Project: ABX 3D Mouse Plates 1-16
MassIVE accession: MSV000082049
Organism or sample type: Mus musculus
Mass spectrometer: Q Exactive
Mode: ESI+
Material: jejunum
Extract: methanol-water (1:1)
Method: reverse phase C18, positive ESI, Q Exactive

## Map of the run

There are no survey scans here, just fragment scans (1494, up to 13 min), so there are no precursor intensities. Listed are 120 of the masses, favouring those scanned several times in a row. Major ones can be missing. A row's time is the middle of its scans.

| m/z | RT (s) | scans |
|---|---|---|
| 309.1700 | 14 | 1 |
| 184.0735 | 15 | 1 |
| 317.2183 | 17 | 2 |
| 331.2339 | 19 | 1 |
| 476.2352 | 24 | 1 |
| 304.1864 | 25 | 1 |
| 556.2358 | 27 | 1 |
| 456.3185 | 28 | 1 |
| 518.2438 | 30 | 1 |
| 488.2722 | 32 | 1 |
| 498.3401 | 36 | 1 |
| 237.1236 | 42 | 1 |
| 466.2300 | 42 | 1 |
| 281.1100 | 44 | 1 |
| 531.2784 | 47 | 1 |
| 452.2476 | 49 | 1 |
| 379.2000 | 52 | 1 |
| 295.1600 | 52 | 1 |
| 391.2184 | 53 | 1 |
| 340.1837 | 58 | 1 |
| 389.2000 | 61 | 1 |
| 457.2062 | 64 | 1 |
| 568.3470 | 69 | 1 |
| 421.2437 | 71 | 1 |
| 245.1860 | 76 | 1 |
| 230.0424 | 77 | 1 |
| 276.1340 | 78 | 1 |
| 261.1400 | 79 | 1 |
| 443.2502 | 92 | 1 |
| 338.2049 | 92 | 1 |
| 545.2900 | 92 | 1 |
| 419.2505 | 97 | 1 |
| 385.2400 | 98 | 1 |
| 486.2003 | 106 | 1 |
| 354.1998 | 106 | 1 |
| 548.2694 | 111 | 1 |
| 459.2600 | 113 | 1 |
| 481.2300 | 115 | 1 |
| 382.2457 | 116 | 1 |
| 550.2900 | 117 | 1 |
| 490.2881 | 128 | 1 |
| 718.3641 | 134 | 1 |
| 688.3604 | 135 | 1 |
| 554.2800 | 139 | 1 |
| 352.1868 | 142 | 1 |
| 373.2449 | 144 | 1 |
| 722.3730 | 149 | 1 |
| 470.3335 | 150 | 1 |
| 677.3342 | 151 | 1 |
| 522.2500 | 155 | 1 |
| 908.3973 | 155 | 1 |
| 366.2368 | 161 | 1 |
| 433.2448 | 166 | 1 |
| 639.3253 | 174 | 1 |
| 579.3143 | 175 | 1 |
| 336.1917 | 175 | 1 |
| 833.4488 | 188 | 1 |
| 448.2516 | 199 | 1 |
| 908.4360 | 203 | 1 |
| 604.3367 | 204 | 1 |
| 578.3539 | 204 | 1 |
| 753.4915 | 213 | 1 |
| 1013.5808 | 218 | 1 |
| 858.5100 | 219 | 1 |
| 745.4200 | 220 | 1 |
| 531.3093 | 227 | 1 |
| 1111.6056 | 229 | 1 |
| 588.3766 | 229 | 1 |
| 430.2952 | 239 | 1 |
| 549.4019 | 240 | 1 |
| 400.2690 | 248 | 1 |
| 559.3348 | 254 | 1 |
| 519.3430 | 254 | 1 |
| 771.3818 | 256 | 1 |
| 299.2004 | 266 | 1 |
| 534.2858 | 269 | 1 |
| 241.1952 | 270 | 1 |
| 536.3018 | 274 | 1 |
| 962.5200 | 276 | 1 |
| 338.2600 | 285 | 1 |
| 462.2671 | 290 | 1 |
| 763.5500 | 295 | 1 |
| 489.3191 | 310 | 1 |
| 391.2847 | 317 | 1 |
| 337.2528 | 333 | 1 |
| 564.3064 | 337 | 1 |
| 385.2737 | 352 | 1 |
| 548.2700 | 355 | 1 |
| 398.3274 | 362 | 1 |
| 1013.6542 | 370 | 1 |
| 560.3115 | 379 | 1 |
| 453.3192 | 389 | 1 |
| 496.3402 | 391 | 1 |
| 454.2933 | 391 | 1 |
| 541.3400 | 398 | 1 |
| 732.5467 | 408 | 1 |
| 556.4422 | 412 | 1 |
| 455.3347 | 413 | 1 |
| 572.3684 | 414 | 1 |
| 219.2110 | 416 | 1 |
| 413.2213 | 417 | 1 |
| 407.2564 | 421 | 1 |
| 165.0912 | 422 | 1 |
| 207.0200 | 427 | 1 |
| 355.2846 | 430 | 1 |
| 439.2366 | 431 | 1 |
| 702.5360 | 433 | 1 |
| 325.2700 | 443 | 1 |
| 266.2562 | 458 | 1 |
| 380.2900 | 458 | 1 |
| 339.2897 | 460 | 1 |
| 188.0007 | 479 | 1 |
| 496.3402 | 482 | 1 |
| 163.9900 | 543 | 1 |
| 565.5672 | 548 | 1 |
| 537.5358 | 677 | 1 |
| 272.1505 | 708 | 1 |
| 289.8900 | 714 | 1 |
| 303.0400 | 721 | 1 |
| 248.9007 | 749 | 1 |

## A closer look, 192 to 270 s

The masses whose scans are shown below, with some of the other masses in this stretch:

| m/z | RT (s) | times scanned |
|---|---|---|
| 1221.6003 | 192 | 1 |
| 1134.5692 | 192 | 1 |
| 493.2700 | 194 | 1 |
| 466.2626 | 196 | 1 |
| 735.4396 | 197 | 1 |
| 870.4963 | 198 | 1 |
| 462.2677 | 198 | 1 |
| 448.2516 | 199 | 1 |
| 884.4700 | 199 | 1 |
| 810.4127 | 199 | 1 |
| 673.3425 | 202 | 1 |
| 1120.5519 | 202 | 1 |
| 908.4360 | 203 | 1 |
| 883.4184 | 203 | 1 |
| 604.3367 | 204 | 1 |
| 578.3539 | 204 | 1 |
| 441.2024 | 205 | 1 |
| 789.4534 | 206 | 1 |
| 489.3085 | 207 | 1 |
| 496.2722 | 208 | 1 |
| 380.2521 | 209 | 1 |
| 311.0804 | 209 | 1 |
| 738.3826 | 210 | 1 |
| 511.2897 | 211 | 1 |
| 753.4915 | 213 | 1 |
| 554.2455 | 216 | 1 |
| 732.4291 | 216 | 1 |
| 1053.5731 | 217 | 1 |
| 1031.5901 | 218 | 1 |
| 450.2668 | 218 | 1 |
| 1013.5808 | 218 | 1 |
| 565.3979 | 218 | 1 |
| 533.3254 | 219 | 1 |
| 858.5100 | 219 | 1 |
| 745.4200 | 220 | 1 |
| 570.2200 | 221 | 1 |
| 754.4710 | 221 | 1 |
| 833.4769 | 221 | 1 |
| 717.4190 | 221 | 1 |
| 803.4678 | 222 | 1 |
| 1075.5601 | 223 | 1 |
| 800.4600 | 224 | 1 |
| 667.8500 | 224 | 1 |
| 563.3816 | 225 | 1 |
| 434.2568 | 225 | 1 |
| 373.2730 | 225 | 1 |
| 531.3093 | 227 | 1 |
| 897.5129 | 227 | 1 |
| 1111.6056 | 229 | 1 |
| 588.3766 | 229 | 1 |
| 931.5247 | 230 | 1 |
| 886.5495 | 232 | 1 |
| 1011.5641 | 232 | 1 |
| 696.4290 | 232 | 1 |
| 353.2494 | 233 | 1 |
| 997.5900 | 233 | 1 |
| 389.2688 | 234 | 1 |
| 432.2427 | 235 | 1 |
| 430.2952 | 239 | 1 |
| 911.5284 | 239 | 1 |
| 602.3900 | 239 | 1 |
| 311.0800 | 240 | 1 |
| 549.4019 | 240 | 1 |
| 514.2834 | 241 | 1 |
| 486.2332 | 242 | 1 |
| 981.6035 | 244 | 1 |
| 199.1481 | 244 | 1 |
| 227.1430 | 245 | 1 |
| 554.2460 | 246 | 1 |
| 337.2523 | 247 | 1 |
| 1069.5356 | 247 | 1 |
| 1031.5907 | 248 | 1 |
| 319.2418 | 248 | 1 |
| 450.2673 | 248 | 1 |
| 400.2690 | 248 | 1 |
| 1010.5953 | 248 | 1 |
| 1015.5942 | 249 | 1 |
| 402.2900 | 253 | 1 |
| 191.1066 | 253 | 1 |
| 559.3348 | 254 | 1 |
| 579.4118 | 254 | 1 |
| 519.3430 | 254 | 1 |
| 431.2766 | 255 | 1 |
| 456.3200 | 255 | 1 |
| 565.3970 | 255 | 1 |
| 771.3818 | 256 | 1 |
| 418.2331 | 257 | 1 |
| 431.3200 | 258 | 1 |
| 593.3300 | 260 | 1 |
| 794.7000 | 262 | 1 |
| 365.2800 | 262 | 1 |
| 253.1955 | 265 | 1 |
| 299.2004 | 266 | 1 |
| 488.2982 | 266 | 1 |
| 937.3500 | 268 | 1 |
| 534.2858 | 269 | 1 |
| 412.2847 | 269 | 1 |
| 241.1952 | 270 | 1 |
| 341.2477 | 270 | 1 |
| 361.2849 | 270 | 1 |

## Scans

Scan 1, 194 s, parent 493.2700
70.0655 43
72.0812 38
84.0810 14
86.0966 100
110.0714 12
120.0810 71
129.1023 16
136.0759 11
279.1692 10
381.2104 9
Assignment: Fragments with one fitting formula: 120.0810 C8H10N+, 86.0966 C5H12N+, 84.0810 C5H10N+, 72.0812 C4H10N+, 70.0655 C4H8N+. No confident formula. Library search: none.

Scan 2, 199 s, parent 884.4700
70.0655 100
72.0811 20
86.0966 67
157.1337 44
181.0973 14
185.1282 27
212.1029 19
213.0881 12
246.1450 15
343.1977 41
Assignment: Likely formula C39H65N9O14 ([M+H]+, ion C39H66N9O14+).

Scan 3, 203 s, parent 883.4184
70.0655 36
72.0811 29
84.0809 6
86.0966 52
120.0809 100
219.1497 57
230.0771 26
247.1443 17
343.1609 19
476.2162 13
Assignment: Likely formula C42H58N8O13 ([M+H]+, ion C42H59N8O13+). Likely class: Carboxylic acids and derivatives.
Candidates for C42H58N8O13 [M+H]+, with the chance of each:
- CCC(C)C(NC(=O)C(CC(=O)O)NC(=O)C(CC(N)=O)NC(=O)C(NC(=O)C(N)Cc1ccccc1)C(C)C)C(=O)NC(Cc1ccccc1)C(=O)NC(CCC(=O)O)C(=O)O (in silico) 0.11
- other 0.89

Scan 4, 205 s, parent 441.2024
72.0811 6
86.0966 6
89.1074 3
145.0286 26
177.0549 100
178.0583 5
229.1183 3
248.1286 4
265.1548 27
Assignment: Level 3: C24H28N2O6 | [M+H]+ | Diferuloyl putrescine or isomer | COc1cc(C=CC(=O)NCCCCNC(=O)C=Cc2ccc(O)c(OC)c2)ccc1O

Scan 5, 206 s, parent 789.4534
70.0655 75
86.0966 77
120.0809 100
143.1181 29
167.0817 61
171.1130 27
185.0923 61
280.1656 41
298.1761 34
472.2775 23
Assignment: Likely formula C38H60N8O10 ([M+H]+, ion C38H61N8O10+).

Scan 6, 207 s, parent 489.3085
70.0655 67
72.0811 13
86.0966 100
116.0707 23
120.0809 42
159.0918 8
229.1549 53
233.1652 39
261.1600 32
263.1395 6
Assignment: Ion formula C26H41N4O5+; adduct and structure open.

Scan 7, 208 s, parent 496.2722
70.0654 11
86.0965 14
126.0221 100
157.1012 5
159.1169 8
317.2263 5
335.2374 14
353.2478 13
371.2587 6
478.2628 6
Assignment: Ion formula C26H42NO6S+; adduct and structure open.
Candidates, with the chance of each:
- CC(CCC(=O)NCCS(=O)(=O)O)C1CCC2C3=CCC4CC(O)CCC4(C)C3CC(=O)C21C as [M+H]+ (in silico) 0.08
- 7-oxo-taurodeoxycholate, CC(CCC(=O)NCCS(=O)(=O)O)C1CCC2C3C(=O)CC4CC(O)CCC4(C)C3CC(O)C12C as [M+H-H2O]+ 0.05
- other 0.87

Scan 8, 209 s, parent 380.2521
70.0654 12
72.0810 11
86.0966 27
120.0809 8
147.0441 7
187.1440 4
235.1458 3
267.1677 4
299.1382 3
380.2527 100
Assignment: Likely formula C18H35N3O4 ([M+Na]+, ion C18H35N3NaO4+). Likely class: Polypeptides. Another ion of the same compound would help confirm this.

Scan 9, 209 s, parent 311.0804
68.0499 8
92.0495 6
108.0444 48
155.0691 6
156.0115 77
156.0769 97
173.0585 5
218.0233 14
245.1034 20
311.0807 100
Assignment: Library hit: Sulfadimethoxine; C12H14N4O4S; [M+H]+; COc1cc(NS(=O)(=O)c2ccc(N)cc2)nc(OC)n1. Ambiguous: Sulfadoxine (COc1ncnc(NS(=O)(=O)c2ccc(N)cc2)c1OC) fits too.

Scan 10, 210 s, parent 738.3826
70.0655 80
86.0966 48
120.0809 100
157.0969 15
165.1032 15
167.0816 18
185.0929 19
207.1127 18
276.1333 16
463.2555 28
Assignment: Likely formula C37H51N7O9 ([M+H]+, ion C37H52N7O9+).

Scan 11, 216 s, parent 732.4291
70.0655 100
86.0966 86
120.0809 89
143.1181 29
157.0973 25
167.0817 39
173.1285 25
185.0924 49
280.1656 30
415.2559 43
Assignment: Likely formula C36H57N7O9 ([M+H]+, ion C36H58N7O9+).

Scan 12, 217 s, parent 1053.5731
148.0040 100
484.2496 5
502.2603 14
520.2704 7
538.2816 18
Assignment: Ion formula C52H90N2NaO14S2+; adduct and structure open.
Candidates for C26H45NO7S [2M+Na]+, with the chance of each:
- taurohyocholic acid, CC(CCC(=O)NCCS(=O)(=O)O)C1CCC2C3C(O)C(O)C4CC(O)CCC4(C)C3CCC12C 0.13
- Taurocholic acid, CC(CCC(=O)NCCS(=O)(=O)O)C1CCC2C3C(O)CC4CC(O)CCC4(C)C3CC(O)C12C 0.07
- other 0.80

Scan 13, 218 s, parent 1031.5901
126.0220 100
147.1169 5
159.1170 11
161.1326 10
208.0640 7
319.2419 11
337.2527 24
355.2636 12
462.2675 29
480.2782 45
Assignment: Ion formula C52H91N2O14S2+; adduct and structure open.

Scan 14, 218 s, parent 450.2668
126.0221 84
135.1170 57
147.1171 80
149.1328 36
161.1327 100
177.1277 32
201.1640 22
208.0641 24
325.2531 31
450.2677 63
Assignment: Ion formula C25H40NO4S+; adduct and structure open.

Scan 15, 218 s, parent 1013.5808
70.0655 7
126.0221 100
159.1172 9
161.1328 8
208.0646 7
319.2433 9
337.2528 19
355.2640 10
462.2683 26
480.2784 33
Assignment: Ion formula C52H89N2O13S2+; adduct and structure open. Another ion of the same compound would help confirm this.

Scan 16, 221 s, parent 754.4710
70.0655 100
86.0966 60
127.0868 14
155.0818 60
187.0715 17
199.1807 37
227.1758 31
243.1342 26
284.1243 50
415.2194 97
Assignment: Likely formula C36H63N7O10 ([M+H]+, ion C36H64N7O10+).

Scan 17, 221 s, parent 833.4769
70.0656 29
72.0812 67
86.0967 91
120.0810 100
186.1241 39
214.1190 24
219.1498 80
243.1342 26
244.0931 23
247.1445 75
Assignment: Ion formula C40H65N8O11+; adduct and structure open.

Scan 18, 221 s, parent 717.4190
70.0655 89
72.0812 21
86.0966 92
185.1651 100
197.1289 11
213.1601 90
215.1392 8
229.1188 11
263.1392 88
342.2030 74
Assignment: Likely formula C36H56N6O9 ([M+H]+, ion C36H57N6O9+).
Candidates for C36H56N6O9 [M+H]+, with the chance of each:
- CCC(C)C(N)C(=O)NC(C(=O)NC(CCC(=O)O)C(=O)NC(C(=O)N1CCCC1C(=O)NC(Cc1ccccc1)C(=O)O)C(C)CC)C(C)C (in silico) 0.10
- other 0.90

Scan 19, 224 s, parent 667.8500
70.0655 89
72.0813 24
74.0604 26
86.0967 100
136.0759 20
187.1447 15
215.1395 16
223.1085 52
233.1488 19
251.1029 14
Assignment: Fragments with one fitting formula: 136.0759 C8H10NO+, 86.0967 C5H12N+, 74.0604 C3H8NO+, 72.0813 C4H10N+, 70.0655 C4H8N+. No confident formula. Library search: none.

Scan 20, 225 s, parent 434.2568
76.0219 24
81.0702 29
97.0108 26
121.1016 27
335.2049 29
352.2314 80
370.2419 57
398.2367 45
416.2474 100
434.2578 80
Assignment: Likely formula C21H39NO6S ([M+H]+, ion C21H40NO6S+).

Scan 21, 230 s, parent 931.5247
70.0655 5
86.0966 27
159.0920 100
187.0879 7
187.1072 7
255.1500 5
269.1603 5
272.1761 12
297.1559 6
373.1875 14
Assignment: Ion formula C44H71N10O12+; adduct and structure open.

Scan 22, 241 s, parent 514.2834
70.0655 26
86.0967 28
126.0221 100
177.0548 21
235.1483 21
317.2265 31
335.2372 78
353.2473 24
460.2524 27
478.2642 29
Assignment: Precursor loses 3 H2O to 460.2524. Tentatively 7-oxo-taurodeoxycholate, CC(CCC(=O)NCCS(=O)(=O)O)C1CCC2C3C(=O)CC4CC(O)CCC4(C)C3CC(O)C12C (C26H43NO7S, [M+H]+). Likely class: Steroids and steroid derivatives.
Candidates for C26H43NO7S [M+H]+, with the chance of each:
- 7-oxo-taurodeoxycholate, CC(CCC(=O)NCCS(=O)(=O)O)C1CCC2C3C(=O)CC4CC(O)CCC4(C)C3CC(O)C12C 0.53
- other 0.47

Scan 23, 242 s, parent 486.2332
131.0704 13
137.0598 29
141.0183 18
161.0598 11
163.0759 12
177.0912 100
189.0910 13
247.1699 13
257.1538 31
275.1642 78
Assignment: Likely formula C23H32O10 ([M+NH4]+, ion C23H36NO10+). This scan alone may not settle the call.

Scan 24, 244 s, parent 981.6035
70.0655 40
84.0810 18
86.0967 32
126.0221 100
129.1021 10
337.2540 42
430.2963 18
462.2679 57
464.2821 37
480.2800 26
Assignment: Fragments with one fitting formula: 86.0967 C5H12N+, 84.0810 C5H10N+, 70.0655 C4H8N+. No confident formula. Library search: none.

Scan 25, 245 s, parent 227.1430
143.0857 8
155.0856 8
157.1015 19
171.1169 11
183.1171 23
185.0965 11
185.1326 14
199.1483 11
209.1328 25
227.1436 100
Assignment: Precursor loses H2O to 209.1328, CO to 199.1483, C2H2O to 185.1326, C3H6 to 185.0965. Fragments with one fitting formula: 171.1169 C13H15+, 157.1015 C12H13+, 155.0856 C12H11+, 143.0857 C11H11+. No confident formula. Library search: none.

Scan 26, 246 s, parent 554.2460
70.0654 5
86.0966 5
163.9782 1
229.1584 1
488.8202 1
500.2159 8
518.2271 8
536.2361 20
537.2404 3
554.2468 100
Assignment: Precursor loses H2O to 536.2361, 3 H2O to 500.2159. Fragments with one fitting formula: 86.0966 C5H12N+, 70.0654 C4H8N+. No confident formula. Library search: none.

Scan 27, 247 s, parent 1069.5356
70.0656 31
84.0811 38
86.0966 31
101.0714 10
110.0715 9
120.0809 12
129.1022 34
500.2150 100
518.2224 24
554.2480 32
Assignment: Fragments with one fitting formula: 120.0809 C8H10N+, 101.0714 C4H9N2O+, 86.0966 C5H12N+, 84.0811 C5H10N+, 70.0656 C4H8N+. No confident formula. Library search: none.

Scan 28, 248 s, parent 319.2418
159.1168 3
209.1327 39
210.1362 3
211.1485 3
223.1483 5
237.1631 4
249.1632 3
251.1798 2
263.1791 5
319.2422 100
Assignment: Precursor loses C4H8 to 263.1791. Ion formula probably C24H31+. This scan alone may not settle the call.

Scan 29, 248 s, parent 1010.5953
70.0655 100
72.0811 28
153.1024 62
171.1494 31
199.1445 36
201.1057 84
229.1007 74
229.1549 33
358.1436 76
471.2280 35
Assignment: Fragments with one fitting formula: 171.1494 C9H19N2O+, 153.1024 C8H13N2O+, 72.0811 C4H10N+, 70.0655 C4H8N+. No confident formula. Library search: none.

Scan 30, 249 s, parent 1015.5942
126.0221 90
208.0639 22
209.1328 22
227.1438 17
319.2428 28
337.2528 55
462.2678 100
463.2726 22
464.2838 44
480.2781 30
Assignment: No confident formula. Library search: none.

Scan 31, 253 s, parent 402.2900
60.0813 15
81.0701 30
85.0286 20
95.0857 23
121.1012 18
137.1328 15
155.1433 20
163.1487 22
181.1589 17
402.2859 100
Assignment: Fragments with one fitting formula: 163.1487 C12H19+, 155.1433 C10H19O+, 95.0857 C7H11+, 85.0286 C4H5O2+, 81.0701 C6H9+. No confident formula. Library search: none.

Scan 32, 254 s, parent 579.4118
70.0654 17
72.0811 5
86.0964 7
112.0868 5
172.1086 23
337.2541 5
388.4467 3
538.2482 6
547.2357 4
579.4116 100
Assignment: Ion formula probably C31H55N4O6+.

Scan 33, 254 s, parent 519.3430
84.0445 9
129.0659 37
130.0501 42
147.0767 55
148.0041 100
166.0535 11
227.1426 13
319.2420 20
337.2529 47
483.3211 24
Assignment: Precursor loses 2 H2O to 483.3211. Ion formula C29H47N2O6+; adduct and structure open.

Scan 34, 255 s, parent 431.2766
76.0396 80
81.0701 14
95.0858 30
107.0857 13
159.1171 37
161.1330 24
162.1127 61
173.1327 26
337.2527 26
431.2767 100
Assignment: Likely formula C24H40O5 ([M+Na]+, ion C24H40NaO5+). This scan alone may not settle the call.
Candidates for C24H40O5 [M+Na]+, with the chance of each:
- cholic acid, CC(CCC(=O)O)C1CCC2C3C(O)CC4CC(O)CCC4(C)C3CC(O)C12C 0.18
- CC(C(=O)OCCO)C1CCC2C3C(O)CC4CC(O)CCC4(C)C3CCC12C 0.04
- 3alpha,11beta,12beta-Trihydroxy-5beta-cholan-24-oic Acid, CC(CCC(=O)O)C1CCC2C3CCC4CC(O)CCC4(C)C3C(O)C(O)C12C 0.03
- 6a,12a-Dihydroxylithocholic acid, CC(CCC(=O)O)C1CCC2C3CC(O)C4CC(O)CCC4(C)C3CC(O)C12C 0.03
- 1,3,12-Trihydroxycholan-24-oic acid, CC(CCC(=O)O)C1CCC2C3CCC4CC(O)CC(O)C4(C)C3CC(O)C12C 0.03
- other 0.69

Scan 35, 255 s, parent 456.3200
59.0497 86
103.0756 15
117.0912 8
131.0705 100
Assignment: Fragments with one fitting formula: 131.0705 C6H11O3+, 117.0912 C6H13O2+, 103.0756 C5H11O2+, 59.0497 C3H7O+. No confident formula. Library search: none.

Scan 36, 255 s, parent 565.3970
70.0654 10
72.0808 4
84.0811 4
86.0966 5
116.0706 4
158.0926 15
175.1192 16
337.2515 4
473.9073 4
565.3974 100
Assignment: [M+H]+ of C30H52N4O6; a weak lead is Arg-CA, CC(CCC(=O)NC(CCCNC(=N)N)C(=O)O)C1CCC2C3C(O)CC4CC(O)CCC4(C)C3CC(O)C12C or something close to it.

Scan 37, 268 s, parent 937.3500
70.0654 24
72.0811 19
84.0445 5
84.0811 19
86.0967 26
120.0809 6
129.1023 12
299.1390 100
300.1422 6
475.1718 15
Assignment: Fragments with one fitting formula: 120.0809 C8H10N+, 86.0967 C5H12N+, 84.0811 C5H10N+, 72.0811 C4H10N+, 70.0654 C4H8N+. No confident formula. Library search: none.

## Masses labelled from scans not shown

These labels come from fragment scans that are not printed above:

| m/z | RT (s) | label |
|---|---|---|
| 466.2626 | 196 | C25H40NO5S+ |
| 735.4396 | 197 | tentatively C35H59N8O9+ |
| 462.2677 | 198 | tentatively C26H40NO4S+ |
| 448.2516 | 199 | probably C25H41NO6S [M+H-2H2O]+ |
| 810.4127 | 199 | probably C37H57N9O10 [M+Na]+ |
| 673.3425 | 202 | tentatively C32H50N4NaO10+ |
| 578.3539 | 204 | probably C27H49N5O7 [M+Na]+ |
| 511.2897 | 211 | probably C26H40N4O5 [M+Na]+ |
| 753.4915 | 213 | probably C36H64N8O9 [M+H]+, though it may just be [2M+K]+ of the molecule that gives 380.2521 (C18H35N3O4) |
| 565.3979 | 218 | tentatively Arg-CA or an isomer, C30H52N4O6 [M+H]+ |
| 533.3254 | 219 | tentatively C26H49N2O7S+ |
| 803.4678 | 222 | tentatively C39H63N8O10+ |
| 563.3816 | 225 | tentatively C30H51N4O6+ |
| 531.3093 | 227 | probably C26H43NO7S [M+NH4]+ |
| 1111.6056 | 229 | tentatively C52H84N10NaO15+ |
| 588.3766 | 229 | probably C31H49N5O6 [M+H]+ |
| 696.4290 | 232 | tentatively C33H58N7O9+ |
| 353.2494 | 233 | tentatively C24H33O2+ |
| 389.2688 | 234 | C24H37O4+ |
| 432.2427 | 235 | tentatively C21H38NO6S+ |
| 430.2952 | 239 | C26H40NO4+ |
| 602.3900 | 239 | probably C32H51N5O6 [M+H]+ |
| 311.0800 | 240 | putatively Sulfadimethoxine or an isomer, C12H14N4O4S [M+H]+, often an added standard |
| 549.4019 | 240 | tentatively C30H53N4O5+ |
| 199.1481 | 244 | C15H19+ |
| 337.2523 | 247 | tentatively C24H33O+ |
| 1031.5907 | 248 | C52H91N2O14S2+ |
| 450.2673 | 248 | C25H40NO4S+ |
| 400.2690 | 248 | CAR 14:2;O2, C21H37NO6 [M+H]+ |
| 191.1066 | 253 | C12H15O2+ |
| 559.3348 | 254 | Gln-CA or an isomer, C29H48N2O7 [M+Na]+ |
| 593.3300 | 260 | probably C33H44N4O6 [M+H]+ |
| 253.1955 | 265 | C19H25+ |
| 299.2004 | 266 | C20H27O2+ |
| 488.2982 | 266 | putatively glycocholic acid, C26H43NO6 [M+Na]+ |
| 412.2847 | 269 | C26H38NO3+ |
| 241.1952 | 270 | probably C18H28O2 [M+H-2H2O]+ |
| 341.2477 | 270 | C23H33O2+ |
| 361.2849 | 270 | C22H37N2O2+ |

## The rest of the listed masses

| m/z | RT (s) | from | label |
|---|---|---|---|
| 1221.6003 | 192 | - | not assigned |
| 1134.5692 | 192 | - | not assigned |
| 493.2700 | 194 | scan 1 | not assigned |
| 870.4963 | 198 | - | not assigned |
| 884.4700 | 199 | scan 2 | probably C39H65N9O14 [M+H]+ |
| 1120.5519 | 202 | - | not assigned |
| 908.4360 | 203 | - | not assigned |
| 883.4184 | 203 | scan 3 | probably C42H58N8O13 [M+H]+ |
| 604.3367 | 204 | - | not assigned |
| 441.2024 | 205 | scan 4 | tentatively Diferuloyl putrescine or an isomer, C24H28N2O6 [M+H]+ |
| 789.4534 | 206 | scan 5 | probably C38H60N8O10 [M+H]+ |
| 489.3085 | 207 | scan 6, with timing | probably [M+H]+ of the molecule that gives 511.2897 (C26H40N4O5) |
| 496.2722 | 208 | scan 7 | C26H42NO6S+ |
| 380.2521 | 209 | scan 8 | probably C18H35N3O4 [M+Na]+ |
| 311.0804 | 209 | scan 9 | putatively Sulfadimethoxine or an isomer, C12H14N4O4S [M+H]+, often an added standard |
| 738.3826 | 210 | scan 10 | probably C37H51N7O9 [M+H]+ |
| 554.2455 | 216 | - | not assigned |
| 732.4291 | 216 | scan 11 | probably C36H57N7O9 [M+H]+ |
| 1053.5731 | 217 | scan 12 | C52H90N2NaO14S2+ |
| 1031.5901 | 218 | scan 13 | C52H91N2O14S2+ |
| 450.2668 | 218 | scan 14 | C25H40NO4S+ |
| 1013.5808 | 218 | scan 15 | probably C52H89N2O13S2+ |
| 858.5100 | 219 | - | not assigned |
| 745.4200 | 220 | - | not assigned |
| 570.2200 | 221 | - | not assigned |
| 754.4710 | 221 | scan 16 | probably C36H63N7O10 [M+H]+ |
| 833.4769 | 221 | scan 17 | C40H65N8O11+ |
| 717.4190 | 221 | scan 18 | probably C36H56N6O9 [M+H]+ |
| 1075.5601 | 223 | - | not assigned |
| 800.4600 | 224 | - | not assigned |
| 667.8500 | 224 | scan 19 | not assigned |
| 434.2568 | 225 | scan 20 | probably C21H39NO6S [M+H]+ |
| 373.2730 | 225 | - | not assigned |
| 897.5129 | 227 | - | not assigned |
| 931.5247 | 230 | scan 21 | C44H71N10O12+ |
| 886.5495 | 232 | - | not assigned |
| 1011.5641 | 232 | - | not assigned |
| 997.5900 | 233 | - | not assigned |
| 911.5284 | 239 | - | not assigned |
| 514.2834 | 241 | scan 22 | tentatively 7-oxo-taurodeoxycholate, C26H43NO7S [M+H]+ |
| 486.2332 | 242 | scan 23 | probably C23H32O10 [M+NH4]+ |
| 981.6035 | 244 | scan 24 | not assigned |
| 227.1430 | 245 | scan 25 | not assigned |
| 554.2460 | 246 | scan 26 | not assigned |
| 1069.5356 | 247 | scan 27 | not assigned |
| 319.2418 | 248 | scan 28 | tentatively C24H31+ |
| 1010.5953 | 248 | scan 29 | not assigned |
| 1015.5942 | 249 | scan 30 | not assigned |
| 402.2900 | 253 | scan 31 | not assigned |
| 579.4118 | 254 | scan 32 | tentatively C31H55N4O6+ |
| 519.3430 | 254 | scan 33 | C29H47N2O6+ |
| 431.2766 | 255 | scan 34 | probably C24H40O5 [M+Na]+ |
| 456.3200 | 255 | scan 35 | not assigned |
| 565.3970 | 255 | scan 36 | tentatively Arg-CA or an isomer, C30H52N4O6 [M+H]+ |
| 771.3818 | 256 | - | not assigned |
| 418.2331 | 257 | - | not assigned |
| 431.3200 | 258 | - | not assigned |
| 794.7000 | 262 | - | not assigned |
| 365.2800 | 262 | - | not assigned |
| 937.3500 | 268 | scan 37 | not assigned |
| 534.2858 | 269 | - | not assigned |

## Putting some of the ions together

- At 211 s, 2 masses probably come from one molecule, C26H40N4O5: 511.2897 [M+Na]+ and 489.3085 [M+H]+.